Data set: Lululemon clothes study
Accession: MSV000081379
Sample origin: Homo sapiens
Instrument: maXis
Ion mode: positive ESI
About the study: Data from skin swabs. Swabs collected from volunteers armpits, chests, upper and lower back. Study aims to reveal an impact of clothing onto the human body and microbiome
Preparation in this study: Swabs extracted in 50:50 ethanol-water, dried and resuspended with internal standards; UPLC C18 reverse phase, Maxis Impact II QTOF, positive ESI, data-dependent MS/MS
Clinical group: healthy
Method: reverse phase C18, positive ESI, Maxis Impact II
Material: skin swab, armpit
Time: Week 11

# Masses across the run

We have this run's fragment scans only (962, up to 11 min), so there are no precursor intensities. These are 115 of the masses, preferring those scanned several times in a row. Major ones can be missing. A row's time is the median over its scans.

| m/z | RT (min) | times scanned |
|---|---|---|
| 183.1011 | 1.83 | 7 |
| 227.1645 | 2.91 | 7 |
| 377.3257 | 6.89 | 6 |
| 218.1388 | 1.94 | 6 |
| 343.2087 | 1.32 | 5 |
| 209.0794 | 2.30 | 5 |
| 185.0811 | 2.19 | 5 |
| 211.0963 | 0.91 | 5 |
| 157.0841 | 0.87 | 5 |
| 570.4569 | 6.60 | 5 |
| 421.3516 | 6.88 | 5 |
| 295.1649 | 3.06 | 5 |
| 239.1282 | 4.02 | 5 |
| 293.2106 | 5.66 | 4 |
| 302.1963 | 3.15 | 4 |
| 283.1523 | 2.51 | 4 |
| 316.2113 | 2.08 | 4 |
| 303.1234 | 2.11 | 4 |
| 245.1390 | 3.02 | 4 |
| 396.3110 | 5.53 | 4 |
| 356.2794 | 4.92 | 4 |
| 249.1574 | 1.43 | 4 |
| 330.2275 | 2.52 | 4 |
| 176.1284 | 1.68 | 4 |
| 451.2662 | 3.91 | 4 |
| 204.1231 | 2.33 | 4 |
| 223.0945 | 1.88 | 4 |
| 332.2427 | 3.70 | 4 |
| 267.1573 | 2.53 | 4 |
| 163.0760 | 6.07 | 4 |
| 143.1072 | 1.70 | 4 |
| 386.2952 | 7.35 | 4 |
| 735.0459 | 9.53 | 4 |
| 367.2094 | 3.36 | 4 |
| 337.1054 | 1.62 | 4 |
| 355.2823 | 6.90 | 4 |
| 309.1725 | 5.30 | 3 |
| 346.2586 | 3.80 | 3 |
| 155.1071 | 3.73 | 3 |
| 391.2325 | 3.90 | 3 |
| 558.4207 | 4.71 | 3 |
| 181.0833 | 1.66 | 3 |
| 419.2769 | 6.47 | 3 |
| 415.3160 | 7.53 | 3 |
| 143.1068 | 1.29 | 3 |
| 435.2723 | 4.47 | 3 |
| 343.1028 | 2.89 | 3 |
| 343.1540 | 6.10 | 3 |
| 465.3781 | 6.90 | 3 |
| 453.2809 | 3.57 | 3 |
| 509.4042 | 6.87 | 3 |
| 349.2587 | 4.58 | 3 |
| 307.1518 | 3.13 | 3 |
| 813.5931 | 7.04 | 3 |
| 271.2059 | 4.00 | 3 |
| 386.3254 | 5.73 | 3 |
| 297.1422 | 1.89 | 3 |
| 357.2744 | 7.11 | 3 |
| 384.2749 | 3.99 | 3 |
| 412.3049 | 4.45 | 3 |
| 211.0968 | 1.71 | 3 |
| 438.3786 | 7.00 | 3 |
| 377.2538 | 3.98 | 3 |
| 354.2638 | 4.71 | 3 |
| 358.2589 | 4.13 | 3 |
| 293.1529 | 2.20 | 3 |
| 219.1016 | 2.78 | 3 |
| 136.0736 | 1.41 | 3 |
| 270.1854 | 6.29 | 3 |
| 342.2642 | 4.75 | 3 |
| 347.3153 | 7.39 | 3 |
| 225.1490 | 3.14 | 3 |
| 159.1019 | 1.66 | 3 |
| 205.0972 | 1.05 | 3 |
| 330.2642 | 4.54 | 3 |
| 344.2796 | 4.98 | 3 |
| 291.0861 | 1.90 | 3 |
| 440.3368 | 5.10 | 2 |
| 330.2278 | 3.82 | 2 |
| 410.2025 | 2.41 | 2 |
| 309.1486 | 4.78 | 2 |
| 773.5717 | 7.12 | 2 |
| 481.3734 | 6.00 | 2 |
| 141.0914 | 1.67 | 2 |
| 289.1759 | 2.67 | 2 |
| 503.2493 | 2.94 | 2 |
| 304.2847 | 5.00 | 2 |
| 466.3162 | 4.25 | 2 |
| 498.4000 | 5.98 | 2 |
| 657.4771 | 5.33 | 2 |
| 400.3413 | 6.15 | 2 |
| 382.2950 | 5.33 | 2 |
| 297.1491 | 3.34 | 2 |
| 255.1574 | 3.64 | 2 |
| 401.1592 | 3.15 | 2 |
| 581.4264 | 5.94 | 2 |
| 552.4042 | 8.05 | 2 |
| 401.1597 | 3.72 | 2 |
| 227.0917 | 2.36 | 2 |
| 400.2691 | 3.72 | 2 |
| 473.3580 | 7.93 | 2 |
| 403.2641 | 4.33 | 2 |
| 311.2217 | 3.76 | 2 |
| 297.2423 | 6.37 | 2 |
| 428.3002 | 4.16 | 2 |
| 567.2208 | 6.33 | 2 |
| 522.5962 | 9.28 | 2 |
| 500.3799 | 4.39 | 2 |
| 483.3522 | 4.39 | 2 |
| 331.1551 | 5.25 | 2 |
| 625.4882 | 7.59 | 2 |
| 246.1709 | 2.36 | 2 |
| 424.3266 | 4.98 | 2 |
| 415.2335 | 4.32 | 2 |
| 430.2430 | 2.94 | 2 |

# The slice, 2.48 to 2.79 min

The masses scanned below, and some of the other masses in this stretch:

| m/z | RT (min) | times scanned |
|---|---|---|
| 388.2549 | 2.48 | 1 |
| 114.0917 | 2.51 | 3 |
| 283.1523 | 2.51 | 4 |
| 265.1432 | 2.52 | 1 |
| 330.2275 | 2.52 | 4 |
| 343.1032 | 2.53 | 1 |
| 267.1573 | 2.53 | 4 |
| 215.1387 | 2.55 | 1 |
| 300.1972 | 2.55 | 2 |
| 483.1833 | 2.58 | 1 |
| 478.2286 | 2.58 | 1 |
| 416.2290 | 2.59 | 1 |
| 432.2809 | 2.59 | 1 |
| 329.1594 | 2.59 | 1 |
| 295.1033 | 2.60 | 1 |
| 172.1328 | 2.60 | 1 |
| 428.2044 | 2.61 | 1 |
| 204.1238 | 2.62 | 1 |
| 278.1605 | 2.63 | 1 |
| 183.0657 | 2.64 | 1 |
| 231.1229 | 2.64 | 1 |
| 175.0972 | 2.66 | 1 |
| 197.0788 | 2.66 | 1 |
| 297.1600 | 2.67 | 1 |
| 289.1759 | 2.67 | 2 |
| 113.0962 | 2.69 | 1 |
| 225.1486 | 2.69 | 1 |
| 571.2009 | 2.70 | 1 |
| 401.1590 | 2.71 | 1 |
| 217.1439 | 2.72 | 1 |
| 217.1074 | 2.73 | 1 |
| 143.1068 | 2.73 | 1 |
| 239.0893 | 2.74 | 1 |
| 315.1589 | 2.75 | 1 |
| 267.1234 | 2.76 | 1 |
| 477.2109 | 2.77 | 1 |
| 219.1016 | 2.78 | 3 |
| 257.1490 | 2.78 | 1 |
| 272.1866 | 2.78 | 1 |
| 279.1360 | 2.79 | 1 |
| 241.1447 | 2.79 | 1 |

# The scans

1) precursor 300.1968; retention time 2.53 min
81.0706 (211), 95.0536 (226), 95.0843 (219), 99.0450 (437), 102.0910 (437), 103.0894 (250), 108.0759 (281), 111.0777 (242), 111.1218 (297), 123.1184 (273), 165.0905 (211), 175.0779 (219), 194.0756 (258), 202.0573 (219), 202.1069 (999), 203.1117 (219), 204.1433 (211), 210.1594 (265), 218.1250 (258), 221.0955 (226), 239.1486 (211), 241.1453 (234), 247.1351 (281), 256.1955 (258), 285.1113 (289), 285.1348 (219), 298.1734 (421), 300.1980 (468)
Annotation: By mass alone: 123.1184 C9H15+, 81.0706 C6H9+. No formula scored well. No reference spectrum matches.

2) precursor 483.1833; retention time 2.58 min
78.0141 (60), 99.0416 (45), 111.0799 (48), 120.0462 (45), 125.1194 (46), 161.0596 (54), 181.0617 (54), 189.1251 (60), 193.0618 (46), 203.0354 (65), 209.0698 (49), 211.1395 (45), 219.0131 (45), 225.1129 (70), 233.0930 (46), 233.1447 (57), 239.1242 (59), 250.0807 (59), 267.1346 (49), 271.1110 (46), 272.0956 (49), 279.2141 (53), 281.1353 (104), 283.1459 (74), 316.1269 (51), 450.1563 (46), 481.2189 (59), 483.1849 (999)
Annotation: [M+Na]+ of C21H32O11; a weak lead is CC(CCc1ccc(O)cc1)OC1OC(COC2OCC(O)(CO)C2O)C(O)C(O)C1O or something close to it. Another ion of the same compound would help confirm this.
Peak formulas, by exact mass: m/z 99.0416 C3H8NaO2+; m/z 161.0596 C10H9O2+; m/z 181.0617 C11H10NaO+; m/z 189.1251 C11H18NaO+; m/z 203.0354 C11H7O4+; m/z 225.1129 C12H17O4+; m/z 239.1242 C11H20NaO4+; m/z 267.1346 C16H20NaO2+; m/z 483.1849 C21H32NaO11+ precursor

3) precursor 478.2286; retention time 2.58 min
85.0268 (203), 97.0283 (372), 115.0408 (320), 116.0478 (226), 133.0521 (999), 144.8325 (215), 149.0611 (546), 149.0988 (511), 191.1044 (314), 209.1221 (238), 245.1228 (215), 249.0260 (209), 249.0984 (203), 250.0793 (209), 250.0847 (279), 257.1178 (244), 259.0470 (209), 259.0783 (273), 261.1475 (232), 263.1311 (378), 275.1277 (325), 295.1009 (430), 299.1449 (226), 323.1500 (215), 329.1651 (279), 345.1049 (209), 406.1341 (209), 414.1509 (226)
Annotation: Elutes with scan 2, and the two masses fit one molecule, C21H32O11, as [M+Na]+ there and [M+NH4]+ here. The ion is then C21H36NO11+.
Peak formulas, by exact mass: m/z 85.0268 C4H5O2+; m/z 97.0283 C5H5O2+; m/z 115.0408 C5H7O3+; m/z 149.0611 C9H9O2+; m/z 249.0260 C8H9O9+; m/z 249.0984 C10H17O7+; m/z 250.0847 C16H12NO2+; m/z 257.1178 C16H17O3+; m/z 259.0470 C10H11O8+; m/z 261.1475 C16H21O3+; m/z 295.1009 C11H19O9+; m/z 406.1341 C16H24NO11+ loss of C5H12

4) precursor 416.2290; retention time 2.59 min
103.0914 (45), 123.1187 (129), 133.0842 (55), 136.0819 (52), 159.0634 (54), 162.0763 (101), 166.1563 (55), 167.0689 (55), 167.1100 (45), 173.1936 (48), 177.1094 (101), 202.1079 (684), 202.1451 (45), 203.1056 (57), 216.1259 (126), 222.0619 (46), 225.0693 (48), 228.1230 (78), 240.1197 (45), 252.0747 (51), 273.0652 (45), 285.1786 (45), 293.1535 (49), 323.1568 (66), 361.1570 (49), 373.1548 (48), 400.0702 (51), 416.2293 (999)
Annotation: Likely formula C20H33NO8 ([M+H]+, ion C20H34NO8+). This scan alone may not settle the call.
Peak formulas, by exact mass: m/z 123.1187 C9H15+; m/z 133.0842 C6H13O3+; m/z 159.0634 C7H11O4+; m/z 162.0763 C6H12NO4+; m/z 167.0689 C9H11O3+; m/z 202.1079 C9H16NO4+; m/z 202.1451 C10H20NO3+; m/z 203.1056 C13H15O2+; m/z 222.0619 C7H12NO7+; m/z 228.1230 C11H18NO4+; m/z 416.2293 C20H34NO8+ precursor
Chance of each structure for C20H33NO8 [M+H]+: COC(=O)CCC(=O)OCCN1C(C)(C)CC(OC(=O)CCC(=O)O)CC1(C)C (in silico): 0.14; other: 0.86

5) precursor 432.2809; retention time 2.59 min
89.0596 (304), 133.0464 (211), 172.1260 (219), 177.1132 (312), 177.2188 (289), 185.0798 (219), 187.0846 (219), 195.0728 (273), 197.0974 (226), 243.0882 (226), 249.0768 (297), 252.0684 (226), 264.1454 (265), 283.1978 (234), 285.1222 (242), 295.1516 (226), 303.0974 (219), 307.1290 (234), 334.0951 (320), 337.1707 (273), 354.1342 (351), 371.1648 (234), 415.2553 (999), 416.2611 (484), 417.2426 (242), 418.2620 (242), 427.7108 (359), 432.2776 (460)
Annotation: The ion is C18H42NO10+. This scan alone may not settle the call. Some main peaks are unassigned, so the spectrum may be mixed.

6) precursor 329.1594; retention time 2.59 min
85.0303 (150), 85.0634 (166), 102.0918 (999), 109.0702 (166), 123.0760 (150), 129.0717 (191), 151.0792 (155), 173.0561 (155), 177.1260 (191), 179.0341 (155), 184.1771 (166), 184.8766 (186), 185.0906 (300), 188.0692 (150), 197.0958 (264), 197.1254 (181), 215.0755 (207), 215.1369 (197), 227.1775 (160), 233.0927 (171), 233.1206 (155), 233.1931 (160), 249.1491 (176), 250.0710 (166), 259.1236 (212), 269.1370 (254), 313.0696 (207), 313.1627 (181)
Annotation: Tentative composition C16H25O7+. This scan alone may not settle the call. Some main peaks are unassigned, so the spectrum may be mixed.

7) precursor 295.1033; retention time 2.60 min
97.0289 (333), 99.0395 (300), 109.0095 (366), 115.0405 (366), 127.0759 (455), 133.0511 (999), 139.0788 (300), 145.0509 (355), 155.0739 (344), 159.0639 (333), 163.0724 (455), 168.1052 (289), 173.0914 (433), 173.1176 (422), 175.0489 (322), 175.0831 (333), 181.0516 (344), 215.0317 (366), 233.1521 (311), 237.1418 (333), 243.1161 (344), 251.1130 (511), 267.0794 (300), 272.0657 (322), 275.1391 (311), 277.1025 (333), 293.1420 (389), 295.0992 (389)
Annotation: Tentative composition C11H19O9+. This scan alone may not settle the call. Some main peaks are unassigned, so the spectrum may be mixed.

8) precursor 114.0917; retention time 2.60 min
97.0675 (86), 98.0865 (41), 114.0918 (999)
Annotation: Tentative composition C6H12NO+. This scan alone may not settle the call.

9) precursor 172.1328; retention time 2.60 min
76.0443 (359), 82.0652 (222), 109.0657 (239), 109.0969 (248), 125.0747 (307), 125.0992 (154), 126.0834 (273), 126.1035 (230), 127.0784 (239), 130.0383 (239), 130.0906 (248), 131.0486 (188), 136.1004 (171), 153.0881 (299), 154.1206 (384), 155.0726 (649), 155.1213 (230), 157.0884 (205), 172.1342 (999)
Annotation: Likely formula C9H17NO2 ([M+H]+, ion C9H18NO2+). Some main peaks are unassigned, so the spectrum may be mixed.

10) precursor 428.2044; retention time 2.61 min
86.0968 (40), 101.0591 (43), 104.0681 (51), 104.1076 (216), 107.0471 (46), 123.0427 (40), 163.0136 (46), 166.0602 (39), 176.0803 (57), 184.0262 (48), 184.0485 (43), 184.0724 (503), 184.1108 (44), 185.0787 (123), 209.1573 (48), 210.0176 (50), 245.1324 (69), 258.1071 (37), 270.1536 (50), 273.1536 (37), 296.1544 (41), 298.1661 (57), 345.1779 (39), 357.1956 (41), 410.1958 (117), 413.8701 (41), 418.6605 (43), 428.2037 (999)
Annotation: A weak lead: LPC 9:1;O2, C17H34NO9P, [M+H]+.
Peak formulas, by exact mass: m/z 86.0968 C5H12N+; m/z 101.0591 C5H9O2+; m/z 104.1076 C5H14NO+; m/z 123.0427 C7H7O2+; m/z 184.0262 C7H6NO5+; m/z 184.0724 C5H15NO4P+; m/z 298.1661 C15H24NO5+; m/z 410.1958 C17H33NO8P+ loss of H2O; m/z 428.2037 C17H35NO9P+ precursor

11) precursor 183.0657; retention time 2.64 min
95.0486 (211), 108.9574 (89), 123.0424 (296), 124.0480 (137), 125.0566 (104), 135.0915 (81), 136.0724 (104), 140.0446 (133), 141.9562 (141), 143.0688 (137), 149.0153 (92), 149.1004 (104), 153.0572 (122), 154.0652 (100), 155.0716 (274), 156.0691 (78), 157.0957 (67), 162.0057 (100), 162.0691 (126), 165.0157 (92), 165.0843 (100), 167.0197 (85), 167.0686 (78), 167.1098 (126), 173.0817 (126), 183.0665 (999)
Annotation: Likely formula C9H10O4 ([M+H]+, ion C9H11O4+).

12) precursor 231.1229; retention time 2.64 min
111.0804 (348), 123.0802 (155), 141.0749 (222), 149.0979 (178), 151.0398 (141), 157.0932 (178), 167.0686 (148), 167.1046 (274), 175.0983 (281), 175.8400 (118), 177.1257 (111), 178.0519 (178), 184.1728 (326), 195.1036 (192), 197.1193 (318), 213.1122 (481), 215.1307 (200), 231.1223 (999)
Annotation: Tentative composition C11H19O5+. This scan alone may not settle the call.
Peak formulas, by exact mass: m/z 111.0804 C7H11O+; m/z 123.0802 C8H11O+; m/z 149.0979 C10H13O+; m/z 151.0398 C8H7O3+; m/z 167.0686 C9H11O3+; m/z 175.0983 C8H15O4+ loss of C3H4O; m/z 195.1036 C11H15O3+ loss of 2 H2O; m/z 213.1122 C11H17O4+ loss of H2O; m/z 231.1223 C11H19O5+ precursor

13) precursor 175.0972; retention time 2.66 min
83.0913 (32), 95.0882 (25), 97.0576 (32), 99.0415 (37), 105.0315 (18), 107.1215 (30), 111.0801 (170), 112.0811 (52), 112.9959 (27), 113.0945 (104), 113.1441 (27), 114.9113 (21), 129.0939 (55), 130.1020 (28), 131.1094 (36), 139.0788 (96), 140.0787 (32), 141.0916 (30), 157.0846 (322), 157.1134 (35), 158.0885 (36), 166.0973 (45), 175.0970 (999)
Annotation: Likely formula C8H14O4 ([M+H]+, ion C8H15O4+).
Peak formulas, by exact mass: m/z 111.0801 C7H11O+ loss of CH2O2 + H2O; m/z 113.0945 C7H13O+ loss of CH2O3; m/z 157.0846 C8H13O3+ loss of H2O; m/z 175.0970 C8H15O4+ precursor
Chance of each structure for C8H14O4 [M+H]+: 2-[(2S,3R)-2-hydroxy-2-methyloxolan-3-yl]propanoic acid, CC(C(=O)O)C1CCOC1(C)O: 0.05; 2-hydroxy-6,6-dimethyloxane-2-carboxylic acid, CC1(C)CCCC(O)(C(=O)O)O1: 0.05; other: 0.90

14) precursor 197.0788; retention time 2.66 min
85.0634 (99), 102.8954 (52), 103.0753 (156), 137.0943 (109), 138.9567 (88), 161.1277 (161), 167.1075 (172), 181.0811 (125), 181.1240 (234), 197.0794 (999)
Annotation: Appears at about the same time as scan 13, and together they fit one molecule, C8H14O4, as [M+H]+ there and [M+Na]+ here. That would make the ion C8H14NaO4+.

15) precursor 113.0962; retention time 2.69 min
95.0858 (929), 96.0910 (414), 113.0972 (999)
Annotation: Likely formula C7H12O ([M+H]+, ion C7H13O+). This scan alone may not settle the call.
Peak formulas, by exact mass: m/z 95.0858 C7H11+ loss of H2O; m/z 113.0972 C7H13O+ precursor
Chance of each structure for C7H12O [M+H]+: 2-methylcyclohexanone, CC1CCCCC1=O: 0.12; other: 0.88

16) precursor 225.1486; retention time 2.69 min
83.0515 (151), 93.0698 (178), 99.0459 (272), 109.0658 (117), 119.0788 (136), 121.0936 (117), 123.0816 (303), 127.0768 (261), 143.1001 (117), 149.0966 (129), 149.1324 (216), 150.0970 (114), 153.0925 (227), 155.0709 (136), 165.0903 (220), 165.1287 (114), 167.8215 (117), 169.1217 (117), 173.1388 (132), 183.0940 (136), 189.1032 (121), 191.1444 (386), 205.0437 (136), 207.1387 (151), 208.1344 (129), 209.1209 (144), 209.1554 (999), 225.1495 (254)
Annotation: Tentative composition C13H21O3+.

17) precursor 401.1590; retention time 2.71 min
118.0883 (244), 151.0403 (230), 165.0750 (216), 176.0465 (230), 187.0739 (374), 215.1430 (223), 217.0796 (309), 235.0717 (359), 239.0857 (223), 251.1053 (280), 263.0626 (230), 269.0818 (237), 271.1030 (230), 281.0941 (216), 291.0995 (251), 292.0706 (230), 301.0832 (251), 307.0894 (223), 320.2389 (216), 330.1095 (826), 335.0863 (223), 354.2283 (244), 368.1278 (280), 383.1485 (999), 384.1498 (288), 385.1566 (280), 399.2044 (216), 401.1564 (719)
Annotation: Tentative composition C22H25O7+. This scan alone may not settle the call.
Peak formulas, by exact mass: m/z 151.0403 C8H7O3+; m/z 165.0750 C6H13O5+; m/z 187.0739 C12H11O2+; m/z 215.1430 C15H19O+; m/z 239.0857 C19H11+; m/z 251.1053 C17H15O2+; m/z 269.0818 C16H13O4+; m/z 281.0941 C21H13O+; m/z 291.0995 C19H15O3+; m/z 301.0832 C20H13O3+; m/z 383.1485 C22H23O6+ loss of H2O; m/z 401.1564 C22H25O7+ precursor

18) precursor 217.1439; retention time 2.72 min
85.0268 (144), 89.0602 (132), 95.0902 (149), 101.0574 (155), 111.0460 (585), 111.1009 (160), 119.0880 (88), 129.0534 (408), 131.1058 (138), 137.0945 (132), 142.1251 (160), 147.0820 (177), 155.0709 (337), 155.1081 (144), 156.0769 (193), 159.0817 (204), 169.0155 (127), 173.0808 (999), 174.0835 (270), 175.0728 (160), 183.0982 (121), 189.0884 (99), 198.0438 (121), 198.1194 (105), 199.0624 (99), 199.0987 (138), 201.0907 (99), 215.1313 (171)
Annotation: Tentative composition C11H21O4+. The call may need more than this one scan.
Peak formulas, by exact mass: m/z 85.0268 C4H5O2+; m/z 89.0602 C4H9O2+; m/z 111.0460 C6H7O2+; m/z 129.0534 C6H9O3+ loss of C5H12O; m/z 131.1058 C7H15O2+ loss of C4H6O2; m/z 137.0945 C9H13O+; m/z 147.0820 C10H11O+; m/z 155.0709 C8H11O3+; m/z 155.1081 C9H15O2+ loss of C2H6O2; m/z 173.0808 C8H13O4+ loss of C3H8

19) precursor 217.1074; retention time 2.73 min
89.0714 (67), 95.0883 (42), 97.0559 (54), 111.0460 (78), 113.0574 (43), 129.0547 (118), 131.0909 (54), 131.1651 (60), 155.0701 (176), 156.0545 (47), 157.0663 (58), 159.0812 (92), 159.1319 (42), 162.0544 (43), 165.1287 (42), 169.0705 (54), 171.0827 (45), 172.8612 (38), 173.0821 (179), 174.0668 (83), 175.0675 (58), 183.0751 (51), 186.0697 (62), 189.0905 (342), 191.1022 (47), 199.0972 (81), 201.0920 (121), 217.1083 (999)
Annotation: Tentative composition C9H14N4NaO+. This scan alone may not settle the call.

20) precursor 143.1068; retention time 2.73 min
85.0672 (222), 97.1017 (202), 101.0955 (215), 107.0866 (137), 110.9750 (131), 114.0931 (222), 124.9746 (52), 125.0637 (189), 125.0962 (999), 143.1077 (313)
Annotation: Likely formula C8H14O2 ([M+H]+, ion C8H15O2+).
Peak formulas, by exact mass: m/z 97.1017 C7H13+ loss of CH2O2; m/z 101.0955 C6H13O+ loss of C2H2O; m/z 107.0866 C8H11+ loss of 2 H2O; m/z 125.0962 C8H13O+ loss of H2O; m/z 143.1077 C8H15O2+ precursor
Chance of each structure for C8H14O2 [M+H]+: gamma-Octanolactone, CCCCC1CCC(=O)O1: 0.06; 3-methylheptane-2,6-dione, CC(=O)CCC(C)C(C)=O: 0.06; other: 0.88

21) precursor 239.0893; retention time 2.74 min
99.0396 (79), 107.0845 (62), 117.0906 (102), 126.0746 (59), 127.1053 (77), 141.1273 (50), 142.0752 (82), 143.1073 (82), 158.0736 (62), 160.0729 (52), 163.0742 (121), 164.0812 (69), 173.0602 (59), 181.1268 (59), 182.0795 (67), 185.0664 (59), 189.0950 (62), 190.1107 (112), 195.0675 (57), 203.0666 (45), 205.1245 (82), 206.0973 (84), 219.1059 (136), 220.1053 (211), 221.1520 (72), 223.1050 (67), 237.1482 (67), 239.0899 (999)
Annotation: The ion is C10H16NaO5+. Another ion of the same compound would help confirm this.

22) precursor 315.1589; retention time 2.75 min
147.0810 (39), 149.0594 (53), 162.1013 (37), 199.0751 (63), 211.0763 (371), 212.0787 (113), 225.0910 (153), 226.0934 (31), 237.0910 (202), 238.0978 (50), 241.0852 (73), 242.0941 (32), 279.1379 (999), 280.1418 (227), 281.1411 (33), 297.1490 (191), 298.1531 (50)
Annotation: [M+H]+ of C19H22O4; a weak lead is Oc1ccc2cc1Oc1ccc(cc1)CCC(O)CC(O)CC2 or something close to it.
Peak formulas, by exact mass: m/z 149.0594 C9H9O2+; m/z 199.0751 C13H11O2+; m/z 211.0763 C14H11O2+; m/z 225.0910 C15H13O2+ loss of C4H10O2; m/z 237.0910 C16H13O2+; m/z 241.0852 C15H13O3+ loss of C4H10O; m/z 279.1379 C19H19O2+ loss of 2 H2O; m/z 297.1490 C19H21O3+ loss of H2O
Chance of each structure for C19H22O4 [M+H]+: Oc1ccc2cc1Oc1ccc(cc1)CCC(O)CC(O)CC2: 0.32; Oc1ccc2cc1Oc1ccc(cc1)CCCCC(O)C(O)C2 (in silico): 0.04; Oc1ccc2cc1Oc1ccc(cc1)C(O)CCCC(O)CC2: 0.04; Oc1ccc2cc1Oc1ccc(cc1)C(O)CC(O)CCCC2: 0.03; other: 0.57

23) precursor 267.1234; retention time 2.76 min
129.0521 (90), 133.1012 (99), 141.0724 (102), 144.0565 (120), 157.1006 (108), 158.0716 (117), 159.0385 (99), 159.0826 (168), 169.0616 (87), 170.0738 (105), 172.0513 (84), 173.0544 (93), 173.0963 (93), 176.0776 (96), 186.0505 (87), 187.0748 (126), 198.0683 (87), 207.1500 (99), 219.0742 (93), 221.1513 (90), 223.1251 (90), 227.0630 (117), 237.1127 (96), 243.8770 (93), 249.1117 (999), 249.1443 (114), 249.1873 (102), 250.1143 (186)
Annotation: Tentative composition C14H19O5+. This scan alone may not settle the call.
Peak formulas, by exact mass: m/z 133.1012 C10H13+; m/z 157.1006 C12H13+; m/z 173.0963 C12H13O+ loss of C2H6O4; m/z 187.0748 C12H11O2+; m/z 237.1127 C13H17O4+ loss of CH2O; m/z 249.1117 C14H17O4+ loss of H2O

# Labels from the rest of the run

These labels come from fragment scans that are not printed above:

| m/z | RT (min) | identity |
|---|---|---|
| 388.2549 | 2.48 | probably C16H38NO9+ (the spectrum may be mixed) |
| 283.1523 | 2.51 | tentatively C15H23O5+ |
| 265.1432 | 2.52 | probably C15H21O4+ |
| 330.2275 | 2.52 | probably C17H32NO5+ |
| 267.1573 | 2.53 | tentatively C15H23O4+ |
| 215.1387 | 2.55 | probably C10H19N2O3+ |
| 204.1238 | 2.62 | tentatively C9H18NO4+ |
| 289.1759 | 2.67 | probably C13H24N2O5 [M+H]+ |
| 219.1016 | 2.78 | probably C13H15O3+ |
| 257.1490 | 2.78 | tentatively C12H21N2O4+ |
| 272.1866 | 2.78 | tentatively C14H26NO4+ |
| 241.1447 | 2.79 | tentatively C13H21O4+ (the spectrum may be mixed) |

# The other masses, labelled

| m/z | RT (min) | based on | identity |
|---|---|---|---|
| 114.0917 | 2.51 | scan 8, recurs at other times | tentatively C6H12NO+ (perhaps background, or a peak's tail) |
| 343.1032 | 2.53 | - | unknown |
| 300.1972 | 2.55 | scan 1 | unknown |
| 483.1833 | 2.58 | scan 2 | tentatively CC(CCc1ccc(O)cc1)OC1OC(COC2OCC(O)(CO)C2O)C(O)C(O)C1O or an isomer, C21H32O11 [M+Na]+ |
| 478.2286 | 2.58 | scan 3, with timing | probably [M+NH4]+ of the molecule that gives 483.1833 (C21H32O11) |
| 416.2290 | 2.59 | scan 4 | probably C20H33NO8 [M+H]+ |
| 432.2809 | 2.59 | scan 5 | probably C18H42NO10+ (the spectrum may be mixed) |
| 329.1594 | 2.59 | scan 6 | tentatively C16H25O7+ (the spectrum may be mixed) |
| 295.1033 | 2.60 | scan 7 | tentatively C11H19O9+ (the spectrum may be mixed) |
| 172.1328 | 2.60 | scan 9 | probably C9H17NO2 [M+H]+ (the spectrum may be mixed) |
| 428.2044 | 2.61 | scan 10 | tentatively LPC 9:1;O2, C17H34NO9P [M+H]+ |
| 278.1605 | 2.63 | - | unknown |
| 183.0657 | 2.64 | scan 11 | probably C9H10O4 [M+H]+ |
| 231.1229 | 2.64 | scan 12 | tentatively C11H19O5+ |
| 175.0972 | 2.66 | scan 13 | probably C8H14O4 [M+H]+ |
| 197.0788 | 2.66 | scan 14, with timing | probably [M+Na]+ of the molecule that gives 175.0972 (C8H14O4) |
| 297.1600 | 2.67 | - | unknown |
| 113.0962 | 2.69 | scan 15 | probably C7H12O [M+H]+ |
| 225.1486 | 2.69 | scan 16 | tentatively C13H21O3+ |
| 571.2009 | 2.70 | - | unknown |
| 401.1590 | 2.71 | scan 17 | tentatively C22H25O7+ |
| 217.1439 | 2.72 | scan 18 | tentatively C11H21O4+ |
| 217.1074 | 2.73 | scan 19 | tentatively C9H14N4NaO+ |
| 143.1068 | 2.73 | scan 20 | probably C8H14O2 [M+H]+ |
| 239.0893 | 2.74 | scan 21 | probably C10H16NaO5+ |
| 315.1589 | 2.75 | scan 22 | tentatively Oc1ccc2cc1Oc1ccc(cc1)CCC(O)CC(O)CC2 or an isomer, C19H22O4 [M+H]+ |
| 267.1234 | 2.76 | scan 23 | tentatively C14H19O5+ |
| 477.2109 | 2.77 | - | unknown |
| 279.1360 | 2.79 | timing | probably [M+H-2H2O]+ of the molecule that gives 315.1589 (tentatively Oc1ccc2cc1Oc1ccc(cc1)CCC(O)CC(O)CC2 or an isomer) |

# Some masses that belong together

- At 2.58 min, 2 masses probably come from one molecule, tentatively CC(CCc1ccc(O)cc1)OC1OC(COC2OCC(O)(CO)C2O)C(O)C(O)C1O or an isomer (C21H32O11): 483.1833 [M+Na]+ and 478.2286 [M+NH4]+.
- At 2.66 min, 2 masses probably come from one molecule, C8H14O4: 175.0972 [M+H]+ and 197.0788 [M+Na]+.
- At 2.75 min, 2 masses probably come from one molecule, tentatively Oc1ccc2cc1Oc1ccc(cc1)CCC(O)CC(O)CC2 or an isomer (C19H22O4): 315.1589 [M+H]+ and 279.1360 [M+H-2H2O]+.